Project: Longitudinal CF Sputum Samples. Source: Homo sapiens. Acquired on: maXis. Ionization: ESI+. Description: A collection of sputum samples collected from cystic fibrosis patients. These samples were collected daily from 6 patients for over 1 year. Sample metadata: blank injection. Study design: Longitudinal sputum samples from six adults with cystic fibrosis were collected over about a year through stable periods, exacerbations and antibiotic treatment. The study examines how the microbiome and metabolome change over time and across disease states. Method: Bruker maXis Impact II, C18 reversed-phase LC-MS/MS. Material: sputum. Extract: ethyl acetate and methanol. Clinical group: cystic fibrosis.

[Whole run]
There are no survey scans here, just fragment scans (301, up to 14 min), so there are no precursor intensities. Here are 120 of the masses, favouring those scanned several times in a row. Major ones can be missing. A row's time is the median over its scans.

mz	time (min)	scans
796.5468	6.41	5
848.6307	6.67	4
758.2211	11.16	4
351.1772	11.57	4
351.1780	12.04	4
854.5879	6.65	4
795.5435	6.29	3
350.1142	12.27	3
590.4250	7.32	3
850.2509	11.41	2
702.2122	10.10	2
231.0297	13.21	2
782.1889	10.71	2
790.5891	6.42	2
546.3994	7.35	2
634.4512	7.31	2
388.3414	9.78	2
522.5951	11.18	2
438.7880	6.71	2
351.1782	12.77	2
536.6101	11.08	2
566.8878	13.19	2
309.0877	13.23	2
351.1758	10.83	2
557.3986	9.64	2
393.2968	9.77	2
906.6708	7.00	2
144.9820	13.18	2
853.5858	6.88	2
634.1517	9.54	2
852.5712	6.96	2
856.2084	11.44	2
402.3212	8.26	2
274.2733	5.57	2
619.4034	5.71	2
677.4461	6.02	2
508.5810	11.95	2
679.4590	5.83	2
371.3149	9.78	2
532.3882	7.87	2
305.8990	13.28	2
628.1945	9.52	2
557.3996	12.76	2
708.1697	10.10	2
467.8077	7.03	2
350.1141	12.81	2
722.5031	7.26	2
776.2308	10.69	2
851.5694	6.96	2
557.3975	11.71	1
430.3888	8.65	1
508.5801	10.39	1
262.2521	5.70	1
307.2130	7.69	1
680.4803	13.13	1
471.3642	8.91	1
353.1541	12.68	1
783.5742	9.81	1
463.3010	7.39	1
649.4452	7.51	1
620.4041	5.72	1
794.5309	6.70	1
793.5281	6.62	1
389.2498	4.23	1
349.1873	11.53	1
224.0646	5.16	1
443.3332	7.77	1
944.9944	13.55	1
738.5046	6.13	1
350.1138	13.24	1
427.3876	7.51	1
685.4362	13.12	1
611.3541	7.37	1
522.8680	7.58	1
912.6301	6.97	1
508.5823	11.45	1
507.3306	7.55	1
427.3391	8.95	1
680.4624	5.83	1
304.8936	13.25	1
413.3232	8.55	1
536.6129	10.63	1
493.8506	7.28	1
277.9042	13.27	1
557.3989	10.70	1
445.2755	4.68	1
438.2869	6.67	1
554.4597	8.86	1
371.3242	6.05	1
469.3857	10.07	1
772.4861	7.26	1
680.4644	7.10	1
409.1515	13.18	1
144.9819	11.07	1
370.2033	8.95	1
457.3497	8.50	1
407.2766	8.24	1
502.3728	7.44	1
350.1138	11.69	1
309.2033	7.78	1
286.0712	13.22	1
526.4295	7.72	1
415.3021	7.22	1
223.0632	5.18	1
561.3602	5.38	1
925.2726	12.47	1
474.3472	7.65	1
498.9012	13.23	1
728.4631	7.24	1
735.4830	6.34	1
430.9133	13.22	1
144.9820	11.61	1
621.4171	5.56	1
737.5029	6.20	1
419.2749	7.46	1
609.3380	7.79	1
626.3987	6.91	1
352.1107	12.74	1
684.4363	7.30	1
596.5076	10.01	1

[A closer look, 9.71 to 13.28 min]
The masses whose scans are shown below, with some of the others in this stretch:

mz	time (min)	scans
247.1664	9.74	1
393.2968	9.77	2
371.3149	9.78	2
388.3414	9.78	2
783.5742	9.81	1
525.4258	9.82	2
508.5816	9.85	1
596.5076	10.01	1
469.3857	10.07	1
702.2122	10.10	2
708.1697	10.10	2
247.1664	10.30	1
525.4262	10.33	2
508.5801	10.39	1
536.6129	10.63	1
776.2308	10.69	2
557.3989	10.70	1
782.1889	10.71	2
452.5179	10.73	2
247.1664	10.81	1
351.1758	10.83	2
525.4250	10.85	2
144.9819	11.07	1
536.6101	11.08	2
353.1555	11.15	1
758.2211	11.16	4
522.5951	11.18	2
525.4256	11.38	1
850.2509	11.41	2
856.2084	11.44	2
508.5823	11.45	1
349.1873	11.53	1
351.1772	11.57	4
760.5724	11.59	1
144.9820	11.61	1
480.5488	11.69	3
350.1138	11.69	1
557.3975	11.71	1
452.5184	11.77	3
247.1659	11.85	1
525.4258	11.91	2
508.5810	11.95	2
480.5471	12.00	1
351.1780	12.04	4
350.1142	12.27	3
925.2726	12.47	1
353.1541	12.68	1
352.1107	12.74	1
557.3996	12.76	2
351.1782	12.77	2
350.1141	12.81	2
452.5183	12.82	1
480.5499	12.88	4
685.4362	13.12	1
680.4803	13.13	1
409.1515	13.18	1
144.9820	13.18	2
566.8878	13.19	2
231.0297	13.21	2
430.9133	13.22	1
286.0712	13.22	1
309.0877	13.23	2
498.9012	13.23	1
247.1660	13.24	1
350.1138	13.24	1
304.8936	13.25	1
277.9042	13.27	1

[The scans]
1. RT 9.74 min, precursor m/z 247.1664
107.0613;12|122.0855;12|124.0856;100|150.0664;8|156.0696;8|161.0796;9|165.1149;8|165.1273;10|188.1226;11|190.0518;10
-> Best ion formula, uncertain: C12H19N6+. This spectrum alone may not be enough to confirm it.
Peak formulas, by exact mass:
m/z 107.0613 C6H7N2+
m/z 124.0856 C6H10N3+

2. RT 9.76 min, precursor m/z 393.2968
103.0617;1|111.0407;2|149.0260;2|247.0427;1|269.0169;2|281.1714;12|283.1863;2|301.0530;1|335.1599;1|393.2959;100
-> Tentatively Di(2-ethylhexyl) adipate, CCCCC(CC)COC(=O)CCCCC(=O)OCC(CC)CCCC or a related isomer (C22H42O4, [M+Na]+). Likely class: Fatty Acyls.
Structure candidates for C22H42O4 [M+Na]+, most likely first:
Di(2-ethylhexyl) adipate, CCCCC(CC)COC(=O)CCCCC(=O)OCC(CC)CCCC, p=0.43
Dioctyl adipate, CCCCCCCCOC(=O)CCCCC(=O)OCCCCCCCC, p=0.03
none of these, p=0.54
Peak formulas, by exact mass:
m/z 111.0407 C4H8NaO2+
m/z 281.1714 C14H26NaO4+
m/z 283.1863 C14H28NaO4+
m/z 393.2959 C22H42NaO4+ (precursor)

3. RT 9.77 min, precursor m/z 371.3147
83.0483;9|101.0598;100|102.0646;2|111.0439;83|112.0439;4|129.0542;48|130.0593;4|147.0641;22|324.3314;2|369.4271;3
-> Elutes with scan 2, and the two masses fit one molecule, C22H42O4, as [M+Na]+ there and [M+H]+ here. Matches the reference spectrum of Di(2-ethylhexyl) adipate. Formula C22H42O4, ion [M+H]+, structure CCCCC(CC)COC(=O)CCCCC(=O)OCC(CC)CCCC.
Peak formulas, by exact mass:
m/z 83.0483 C5H7O+
m/z 101.0598 C5H9O2+
m/z 111.0439 C6H7O2+
m/z 129.0542 C6H9O3+
m/z 147.0641 C6H11O4+

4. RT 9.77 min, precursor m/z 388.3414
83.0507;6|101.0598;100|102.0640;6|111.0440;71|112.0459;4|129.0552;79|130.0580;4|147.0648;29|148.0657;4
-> Appears at about the same time as scan 3, and together they fit one molecule, C22H42O4, as [M+H]+ there and [M+NH4]+ here. Tentatively Di(2-ethylhexyl) adipate, CCCCC(CC)COC(=O)CCCCC(=O)OCC(CC)CCCC (C22H42O4, [M+NH4]+). Likely class: Fatty Acyls.
Structure candidates for C22H42O4 [M+NH4]+, most likely first:
Di(2-ethylhexyl) adipate, CCCCC(CC)COC(=O)CCCCC(=O)OCC(CC)CCCC, p=0.62
Dioctyl adipate, CCCCCCCCOC(=O)CCCCC(=O)OCCCCCCCC, p=0.16
dioctan-2-yl hexanedioate, CCCCCCC(C)OC(=O)CCCCC(=O)OC(C)CCCCCC, p=0.04
none of these, p=0.18
Peak formulas, by exact mass:
m/z 101.0598 C5H9O2+
m/z 111.0440 C6H7O2+
m/z 129.0552 C6H9O3+
m/z 147.0648 C6H11O4+

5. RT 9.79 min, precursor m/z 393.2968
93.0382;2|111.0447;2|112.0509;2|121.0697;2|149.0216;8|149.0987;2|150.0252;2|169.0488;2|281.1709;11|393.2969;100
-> Appears at about the same time as scan 3, and the two masses fit one molecule, C22H42O4, as [M+H]+ there and [M+Na]+ here. So this ion is probably C22H42NaO4+.
Structure candidates for C22H42O4 [M+Na]+, most likely first:
Di(2-ethylhexyl) adipate, CCCCC(CC)COC(=O)CCCCC(=O)OCC(CC)CCCC, p=0.38
Dioctyl adipate, CCCCCCCCOC(=O)CCCCC(=O)OCCCCCCCC, p=0.06
dioctan-2-yl hexanedioate, CCCCCCC(C)OC(=O)CCCCC(=O)OC(C)CCCCCC, p=0.05
none of these, p=0.51
Peak formulas, by exact mass:
m/z 111.0447 C6H7O2+
m/z 281.1709 C14H26NaO4+
m/z 393.2969 C22H42NaO4+ (precursor)

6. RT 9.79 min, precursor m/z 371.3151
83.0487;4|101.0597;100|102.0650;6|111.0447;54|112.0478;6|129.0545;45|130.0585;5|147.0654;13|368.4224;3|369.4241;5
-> Comes out with scan 2, and together they fit one molecule, C22H42O4, as [M+Na]+ there and [M+H]+ here. Likely Di(2-ethylhexyl) adipate, CCCCC(CC)COC(=O)CCCCC(=O)OCC(CC)CCCC (C22H42O4, [M+H]+). Likely class: Fatty Acyls.
Structure candidates for C22H42O4 [M+H]+, most likely first:
Di(2-ethylhexyl) adipate, CCCCC(CC)COC(=O)CCCCC(=O)OCC(CC)CCCC, p=0.83
none of these, p=0.17
Peak formulas, by exact mass:
m/z 83.0487 C5H7O+
m/z 101.0597 C5H9O2+
m/z 111.0447 C6H7O2+
m/z 129.0545 C6H9O3+
m/z 147.0654 C6H11O4+

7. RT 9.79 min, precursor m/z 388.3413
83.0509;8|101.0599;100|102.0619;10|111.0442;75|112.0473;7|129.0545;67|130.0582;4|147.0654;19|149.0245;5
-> Appears at about the same time as scan 3, and the two masses fit one molecule, C22H42O4, as [M+H]+ there and [M+NH4]+ here. Tentatively Di(2-ethylhexyl) adipate, CCCCC(CC)COC(=O)CCCCC(=O)OCC(CC)CCCC (C22H42O4, [M+NH4]+). Likely class: Fatty Acyls.
Structure candidates for C22H42O4 [M+NH4]+, most likely first:
Di(2-ethylhexyl) adipate, CCCCC(CC)COC(=O)CCCCC(=O)OCC(CC)CCCC, p=0.62
Dioctyl adipate, CCCCCCCCOC(=O)CCCCC(=O)OCCCCCCCC, p=0.16
dioctan-2-yl hexanedioate, CCCCCCC(C)OC(=O)CCCCC(=O)OC(C)CCCCCC, p=0.04
none of these, p=0.18
Peak formulas, by exact mass:
m/z 101.0599 C5H9O2+
m/z 111.0442 C6H7O2+
m/z 129.0545 C6H9O3+
m/z 147.0654 C6H11O4+

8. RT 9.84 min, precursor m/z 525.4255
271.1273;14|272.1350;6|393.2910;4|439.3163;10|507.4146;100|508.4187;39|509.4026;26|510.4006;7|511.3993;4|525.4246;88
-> Neutral losses: H2O to 507.4146. Tentative formulas, best first: C30H57N2O5+ 0.59. The first would be C30H56N2O5 as [M+H]+. If C30H57N2O5+: fragments: 507.4146 C30H55N2O4+, 439.3163 C24H43N2O5+, 271.1273 C12H19N2O5+. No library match.

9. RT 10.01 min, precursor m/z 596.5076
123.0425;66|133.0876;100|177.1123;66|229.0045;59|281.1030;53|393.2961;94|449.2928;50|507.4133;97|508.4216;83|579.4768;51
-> Best ion formula, uncertain: C32H70NO8+.

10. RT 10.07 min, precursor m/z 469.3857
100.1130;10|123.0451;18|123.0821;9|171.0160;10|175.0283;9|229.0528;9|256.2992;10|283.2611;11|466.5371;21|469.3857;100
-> Best ion formula, uncertain: C26H54NaO5+. This ion alone may not settle the call.

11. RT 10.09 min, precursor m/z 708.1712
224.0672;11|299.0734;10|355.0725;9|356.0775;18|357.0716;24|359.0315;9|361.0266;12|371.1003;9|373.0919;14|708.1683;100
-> Tentative formulas, best first: C29H35NNaO18+ 0.08. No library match.

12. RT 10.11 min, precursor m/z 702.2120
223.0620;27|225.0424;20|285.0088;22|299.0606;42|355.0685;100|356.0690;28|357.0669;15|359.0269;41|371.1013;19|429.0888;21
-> Reads as siloxane background ion.

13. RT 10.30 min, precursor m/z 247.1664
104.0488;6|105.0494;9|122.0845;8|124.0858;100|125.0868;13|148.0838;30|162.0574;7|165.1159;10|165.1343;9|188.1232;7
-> Best ion formula, uncertain: C12H19N6+. This spectrum alone may not be enough to confirm it.
Peak formulas, by exact mass:
m/z 104.0488 C7H6N+
m/z 124.0858 C6H10N3+

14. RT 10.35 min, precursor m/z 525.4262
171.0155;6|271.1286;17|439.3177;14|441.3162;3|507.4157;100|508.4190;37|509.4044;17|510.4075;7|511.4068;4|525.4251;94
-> Neutral losses: H2O to 507.4157. Tentative formulas, best first: C30H57N2O5+ 0.69. The first would be C30H56N2O5 as [M+H]+. If C30H57N2O5+: assigned ions: 507.4157 C30H55N2O4+, 439.3177 C24H43N2O5+, 271.1286 C12H19N2O5+. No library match.

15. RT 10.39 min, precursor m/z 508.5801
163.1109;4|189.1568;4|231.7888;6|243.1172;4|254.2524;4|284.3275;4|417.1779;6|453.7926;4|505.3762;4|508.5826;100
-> Best ion formula, uncertain: C35H74N+. A better scan would help confirm this.

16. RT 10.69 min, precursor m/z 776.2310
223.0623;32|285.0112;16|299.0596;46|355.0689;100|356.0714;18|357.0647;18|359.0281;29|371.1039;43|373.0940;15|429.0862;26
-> Reads as siloxane background ion.

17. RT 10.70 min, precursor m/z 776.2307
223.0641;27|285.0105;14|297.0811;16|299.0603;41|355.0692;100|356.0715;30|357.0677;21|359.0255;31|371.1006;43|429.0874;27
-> Reads as siloxane background ion.

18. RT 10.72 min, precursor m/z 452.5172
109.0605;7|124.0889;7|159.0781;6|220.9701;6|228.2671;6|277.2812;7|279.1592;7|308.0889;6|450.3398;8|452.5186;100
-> Best ion formula, uncertain: C31H66N+. A better scan would help confirm this.

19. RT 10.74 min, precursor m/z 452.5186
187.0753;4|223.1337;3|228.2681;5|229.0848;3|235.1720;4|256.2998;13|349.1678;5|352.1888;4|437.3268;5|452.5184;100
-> Best ion formula, uncertain: C31H66N+.

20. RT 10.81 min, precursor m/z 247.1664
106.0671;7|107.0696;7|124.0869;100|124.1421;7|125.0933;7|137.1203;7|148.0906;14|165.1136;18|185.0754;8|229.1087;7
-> Best ion formula, uncertain: C12H19N6+. This spectrum alone may not be enough to confirm it.
Peak formulas, by exact mass:
m/z 124.0869 C6H10N3+
m/z 165.1136 C8H13N4+

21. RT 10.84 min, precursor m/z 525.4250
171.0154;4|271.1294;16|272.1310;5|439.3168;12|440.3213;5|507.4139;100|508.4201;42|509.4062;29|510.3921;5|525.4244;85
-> Neutral losses: H2O to 507.4139. Tentative formulas, best first: C30H57N2O5+ 0.68. The first would be C30H56N2O5 as [M+H]+. If C30H57N2O5+: fragments: 507.4139 C30H55N2O4+, 439.3168 C24H43N2O5+, 271.1294 C12H19N2O5+. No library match.

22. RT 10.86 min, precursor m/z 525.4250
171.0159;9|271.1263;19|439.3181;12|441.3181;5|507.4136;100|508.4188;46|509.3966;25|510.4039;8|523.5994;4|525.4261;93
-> Neutral losses: H2O to 507.4136. Tentative formulas, best first: C30H57N2O5+ 0.69. The first would be C30H56N2O5 as [M+H]+. If C30H57N2O5+: fragments: 509.3966 C29H53N2O5+, 507.4136 C30H55N2O4+, 439.3181 C24H43N2O5+, 271.1263 C12H19N2O5+. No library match.

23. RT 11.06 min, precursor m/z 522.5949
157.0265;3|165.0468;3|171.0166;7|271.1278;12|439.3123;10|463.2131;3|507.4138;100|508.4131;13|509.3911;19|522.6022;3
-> Best ion formula, uncertain: C36H76N+. A better scan would help confirm this. Much of the strong signal is not assigned to this ion.

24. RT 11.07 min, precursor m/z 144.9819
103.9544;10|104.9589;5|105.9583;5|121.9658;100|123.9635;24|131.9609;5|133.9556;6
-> Reads as inorganic or metal-containing ion.

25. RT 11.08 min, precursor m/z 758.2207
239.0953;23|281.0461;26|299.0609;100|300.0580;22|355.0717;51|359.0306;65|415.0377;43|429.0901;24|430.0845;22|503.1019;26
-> Reads as siloxane background ion.

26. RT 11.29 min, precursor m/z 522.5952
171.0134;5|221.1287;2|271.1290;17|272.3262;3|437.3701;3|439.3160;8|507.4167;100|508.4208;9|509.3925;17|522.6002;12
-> Best ion formula, uncertain: C36H76N+. A better scan would help confirm this. Much of the strong signal is not assigned to this ion.

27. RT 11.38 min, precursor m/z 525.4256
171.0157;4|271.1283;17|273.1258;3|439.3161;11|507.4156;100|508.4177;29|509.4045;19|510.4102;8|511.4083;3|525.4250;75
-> Neutral losses: H2O to 507.4156. Tentative formulas, best first: C30H57N2O5+ 0.72. The first would be C30H56N2O5 as [M+H]+. If C30H57N2O5+: peaks explained: 507.4156 C30H55N2O4+, 439.3161 C24H43N2O5+, 271.1283 C12H19N2O5+. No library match.

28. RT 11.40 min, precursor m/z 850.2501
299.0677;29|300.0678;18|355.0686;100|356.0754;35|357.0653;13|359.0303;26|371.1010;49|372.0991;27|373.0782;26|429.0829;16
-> Reads as siloxane background ion. A better scan would help confirm this.

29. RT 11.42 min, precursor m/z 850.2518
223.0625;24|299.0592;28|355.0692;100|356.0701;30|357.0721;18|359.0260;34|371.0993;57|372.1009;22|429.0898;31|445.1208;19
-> Reads as siloxane background ion.

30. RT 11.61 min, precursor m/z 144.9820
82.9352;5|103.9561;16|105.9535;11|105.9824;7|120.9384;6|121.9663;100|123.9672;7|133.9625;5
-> Reads as inorganic or metal-containing ion.

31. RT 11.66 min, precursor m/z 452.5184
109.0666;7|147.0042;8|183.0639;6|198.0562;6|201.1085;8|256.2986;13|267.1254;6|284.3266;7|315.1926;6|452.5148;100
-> Best ion formula, uncertain: C31H66N+.

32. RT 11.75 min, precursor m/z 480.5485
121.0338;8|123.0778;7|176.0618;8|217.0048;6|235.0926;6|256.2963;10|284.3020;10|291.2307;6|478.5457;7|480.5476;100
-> Best ion formula, uncertain: C33H70N+. A better scan would help confirm this.

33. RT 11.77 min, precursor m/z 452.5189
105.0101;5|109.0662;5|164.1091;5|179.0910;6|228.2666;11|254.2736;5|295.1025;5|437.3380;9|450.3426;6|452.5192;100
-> Best ion formula, uncertain: C31H66N+. A better scan would help confirm this.

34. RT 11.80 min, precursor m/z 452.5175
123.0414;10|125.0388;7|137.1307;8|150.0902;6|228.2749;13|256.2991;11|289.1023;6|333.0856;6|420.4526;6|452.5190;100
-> Best ion formula, uncertain: C31H66N+. A better scan would help confirm this.

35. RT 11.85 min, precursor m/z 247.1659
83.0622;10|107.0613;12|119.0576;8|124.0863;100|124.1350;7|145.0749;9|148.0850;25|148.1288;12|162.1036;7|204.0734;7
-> The ion is C12H19N6+.
Peak formulas, by exact mass:
m/z 107.0613 C6H7N2+
m/z 124.0863 C6H10N3+
m/z 145.0749 C9H9N2+
m/z 162.1036 C9H12N3+

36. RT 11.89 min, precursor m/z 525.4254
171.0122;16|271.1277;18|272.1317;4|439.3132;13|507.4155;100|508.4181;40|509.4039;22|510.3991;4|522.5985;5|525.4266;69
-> Neutral losses: H2O to 507.4155. Tentative formulas, best first: C30H57N2O5+ 0.62. The first would be C30H56N2O5 as [M+H]+. If C30H57N2O5+: assigned product ions: 507.4155 C30H55N2O4+, 439.3132 C24H43N2O5+, 271.1277 C12H19N2O5+. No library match.

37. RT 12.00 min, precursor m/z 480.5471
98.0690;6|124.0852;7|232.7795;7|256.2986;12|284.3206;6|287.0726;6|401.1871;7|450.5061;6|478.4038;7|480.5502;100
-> Best ion formula, uncertain: C33H70N+. A better scan would help confirm this.

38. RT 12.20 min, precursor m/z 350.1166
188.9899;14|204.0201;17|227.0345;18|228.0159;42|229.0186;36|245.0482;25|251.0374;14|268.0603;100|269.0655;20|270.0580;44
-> Reads as metal adduct ion.

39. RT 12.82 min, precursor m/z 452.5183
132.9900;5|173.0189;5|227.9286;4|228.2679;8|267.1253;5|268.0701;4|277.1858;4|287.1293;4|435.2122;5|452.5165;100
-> Best ion formula, uncertain: C31H66N+.

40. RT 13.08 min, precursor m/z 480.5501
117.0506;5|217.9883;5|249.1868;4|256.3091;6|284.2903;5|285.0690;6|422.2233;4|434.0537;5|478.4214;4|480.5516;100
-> Best ion formula, uncertain: C33H70N+. A better scan would help confirm this.

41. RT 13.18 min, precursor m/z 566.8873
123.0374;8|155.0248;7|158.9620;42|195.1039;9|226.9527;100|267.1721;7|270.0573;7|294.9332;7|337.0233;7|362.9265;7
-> Reads as salt cluster ion. A better scan would help confirm this.

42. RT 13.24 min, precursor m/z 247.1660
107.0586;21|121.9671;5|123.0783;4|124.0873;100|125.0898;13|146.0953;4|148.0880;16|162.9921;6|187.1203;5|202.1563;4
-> The ion is C12H19N6+.
Peak formulas, by exact mass:
m/z 107.0586 C6H7N2+
m/z 124.0873 C6H10N3+
m/z 148.0880 C8H10N3+

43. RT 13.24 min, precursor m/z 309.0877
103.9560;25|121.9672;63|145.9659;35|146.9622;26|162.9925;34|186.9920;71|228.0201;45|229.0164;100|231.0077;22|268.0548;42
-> No confident formula. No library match.

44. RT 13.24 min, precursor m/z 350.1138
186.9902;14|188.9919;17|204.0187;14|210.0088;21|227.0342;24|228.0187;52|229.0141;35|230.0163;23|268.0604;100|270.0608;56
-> Reads as metal adduct ion.

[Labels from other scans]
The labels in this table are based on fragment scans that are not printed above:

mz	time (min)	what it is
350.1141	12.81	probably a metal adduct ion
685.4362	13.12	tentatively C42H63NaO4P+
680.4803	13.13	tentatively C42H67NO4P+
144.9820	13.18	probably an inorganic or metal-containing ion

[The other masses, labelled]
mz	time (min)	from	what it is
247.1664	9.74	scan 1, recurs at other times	tentatively C12H19N6+ (perhaps background, or a peak's tail)
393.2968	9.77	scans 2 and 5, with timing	probably [M+Na]+ of the molecule that gives 371.3149 (putatively Di(2-ethylhexyl) adipate), usually a lab contaminant
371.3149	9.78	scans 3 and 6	putatively Di(2-ethylhexyl) adipate, C22H42O4 [M+H]+, usually a lab contaminant
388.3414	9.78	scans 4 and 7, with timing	probably [M+NH4]+ of the molecule that gives 371.3149 (putatively Di(2-ethylhexyl) adipate), usually a lab contaminant
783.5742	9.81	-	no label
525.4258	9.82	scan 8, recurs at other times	no label (perhaps background, or a peak's tail)
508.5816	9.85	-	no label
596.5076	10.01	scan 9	tentatively C32H70NO8+
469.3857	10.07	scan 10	tentatively C26H54NaO5+
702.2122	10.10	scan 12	probably a siloxane background ion
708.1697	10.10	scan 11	no label
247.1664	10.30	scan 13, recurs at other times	tentatively C12H19N6+ (perhaps background, or a peak's tail)
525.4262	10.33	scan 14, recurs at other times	no label (perhaps background, or a peak's tail)
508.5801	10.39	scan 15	tentatively C35H74N+
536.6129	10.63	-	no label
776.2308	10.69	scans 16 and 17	probably a siloxane background ion
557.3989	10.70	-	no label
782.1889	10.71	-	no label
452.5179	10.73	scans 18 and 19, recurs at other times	tentatively C31H66N+ (perhaps background, or a peak's tail)
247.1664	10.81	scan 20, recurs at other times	tentatively C12H19N6+ (perhaps background, or a peak's tail)
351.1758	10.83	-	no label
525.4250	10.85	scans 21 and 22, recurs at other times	no label (perhaps background, or a peak's tail)
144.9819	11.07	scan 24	probably an inorganic or metal-containing ion
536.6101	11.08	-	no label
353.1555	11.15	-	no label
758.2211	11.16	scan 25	probably a siloxane background ion
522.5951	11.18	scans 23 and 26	tentatively C36H76N+ (the spectrum may be mixed)
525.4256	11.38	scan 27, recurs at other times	no label (perhaps background, or a peak's tail)
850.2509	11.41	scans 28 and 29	probably a siloxane background ion
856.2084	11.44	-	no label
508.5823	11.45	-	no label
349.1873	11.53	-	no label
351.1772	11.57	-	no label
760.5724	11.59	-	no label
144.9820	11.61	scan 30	probably an inorganic or metal-containing ion
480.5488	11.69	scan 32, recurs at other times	tentatively C33H70N+ (perhaps background, or a peak's tail)
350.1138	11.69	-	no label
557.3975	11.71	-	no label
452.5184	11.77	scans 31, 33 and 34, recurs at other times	tentatively C31H66N+ (perhaps background, or a peak's tail)
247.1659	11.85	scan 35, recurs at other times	C12H19N6+ (perhaps background, or a peak's tail)
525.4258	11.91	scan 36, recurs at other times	no label (perhaps background, or a peak's tail)
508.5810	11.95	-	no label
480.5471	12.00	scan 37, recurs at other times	tentatively C33H70N+ (perhaps background, or a peak's tail)
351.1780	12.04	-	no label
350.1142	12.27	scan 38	probably a metal adduct ion
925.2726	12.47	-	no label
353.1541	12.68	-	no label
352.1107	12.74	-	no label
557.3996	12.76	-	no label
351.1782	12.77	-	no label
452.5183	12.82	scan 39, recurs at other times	tentatively C31H66N+ (perhaps background, or a peak's tail)
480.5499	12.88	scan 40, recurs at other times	tentatively C33H70N+ (perhaps background, or a peak's tail)
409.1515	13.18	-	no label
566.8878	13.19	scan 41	probably a salt cluster ion
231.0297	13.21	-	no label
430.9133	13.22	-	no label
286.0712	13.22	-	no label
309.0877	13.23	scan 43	no label
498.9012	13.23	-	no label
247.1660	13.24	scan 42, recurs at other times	C12H19N6+ (perhaps background, or a peak's tail)
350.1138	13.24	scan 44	probably a metal adduct ion
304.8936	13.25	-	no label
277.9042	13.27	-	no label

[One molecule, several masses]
- At 9.78 min, 3 masses probably come from one molecule, putatively Di(2-ethylhexyl) adipate (C22H42O4), usually a lab contaminant: 371.3149 [M+H]+, 393.2968 [M+Na]+ and 388.3414 [M+NH4]+.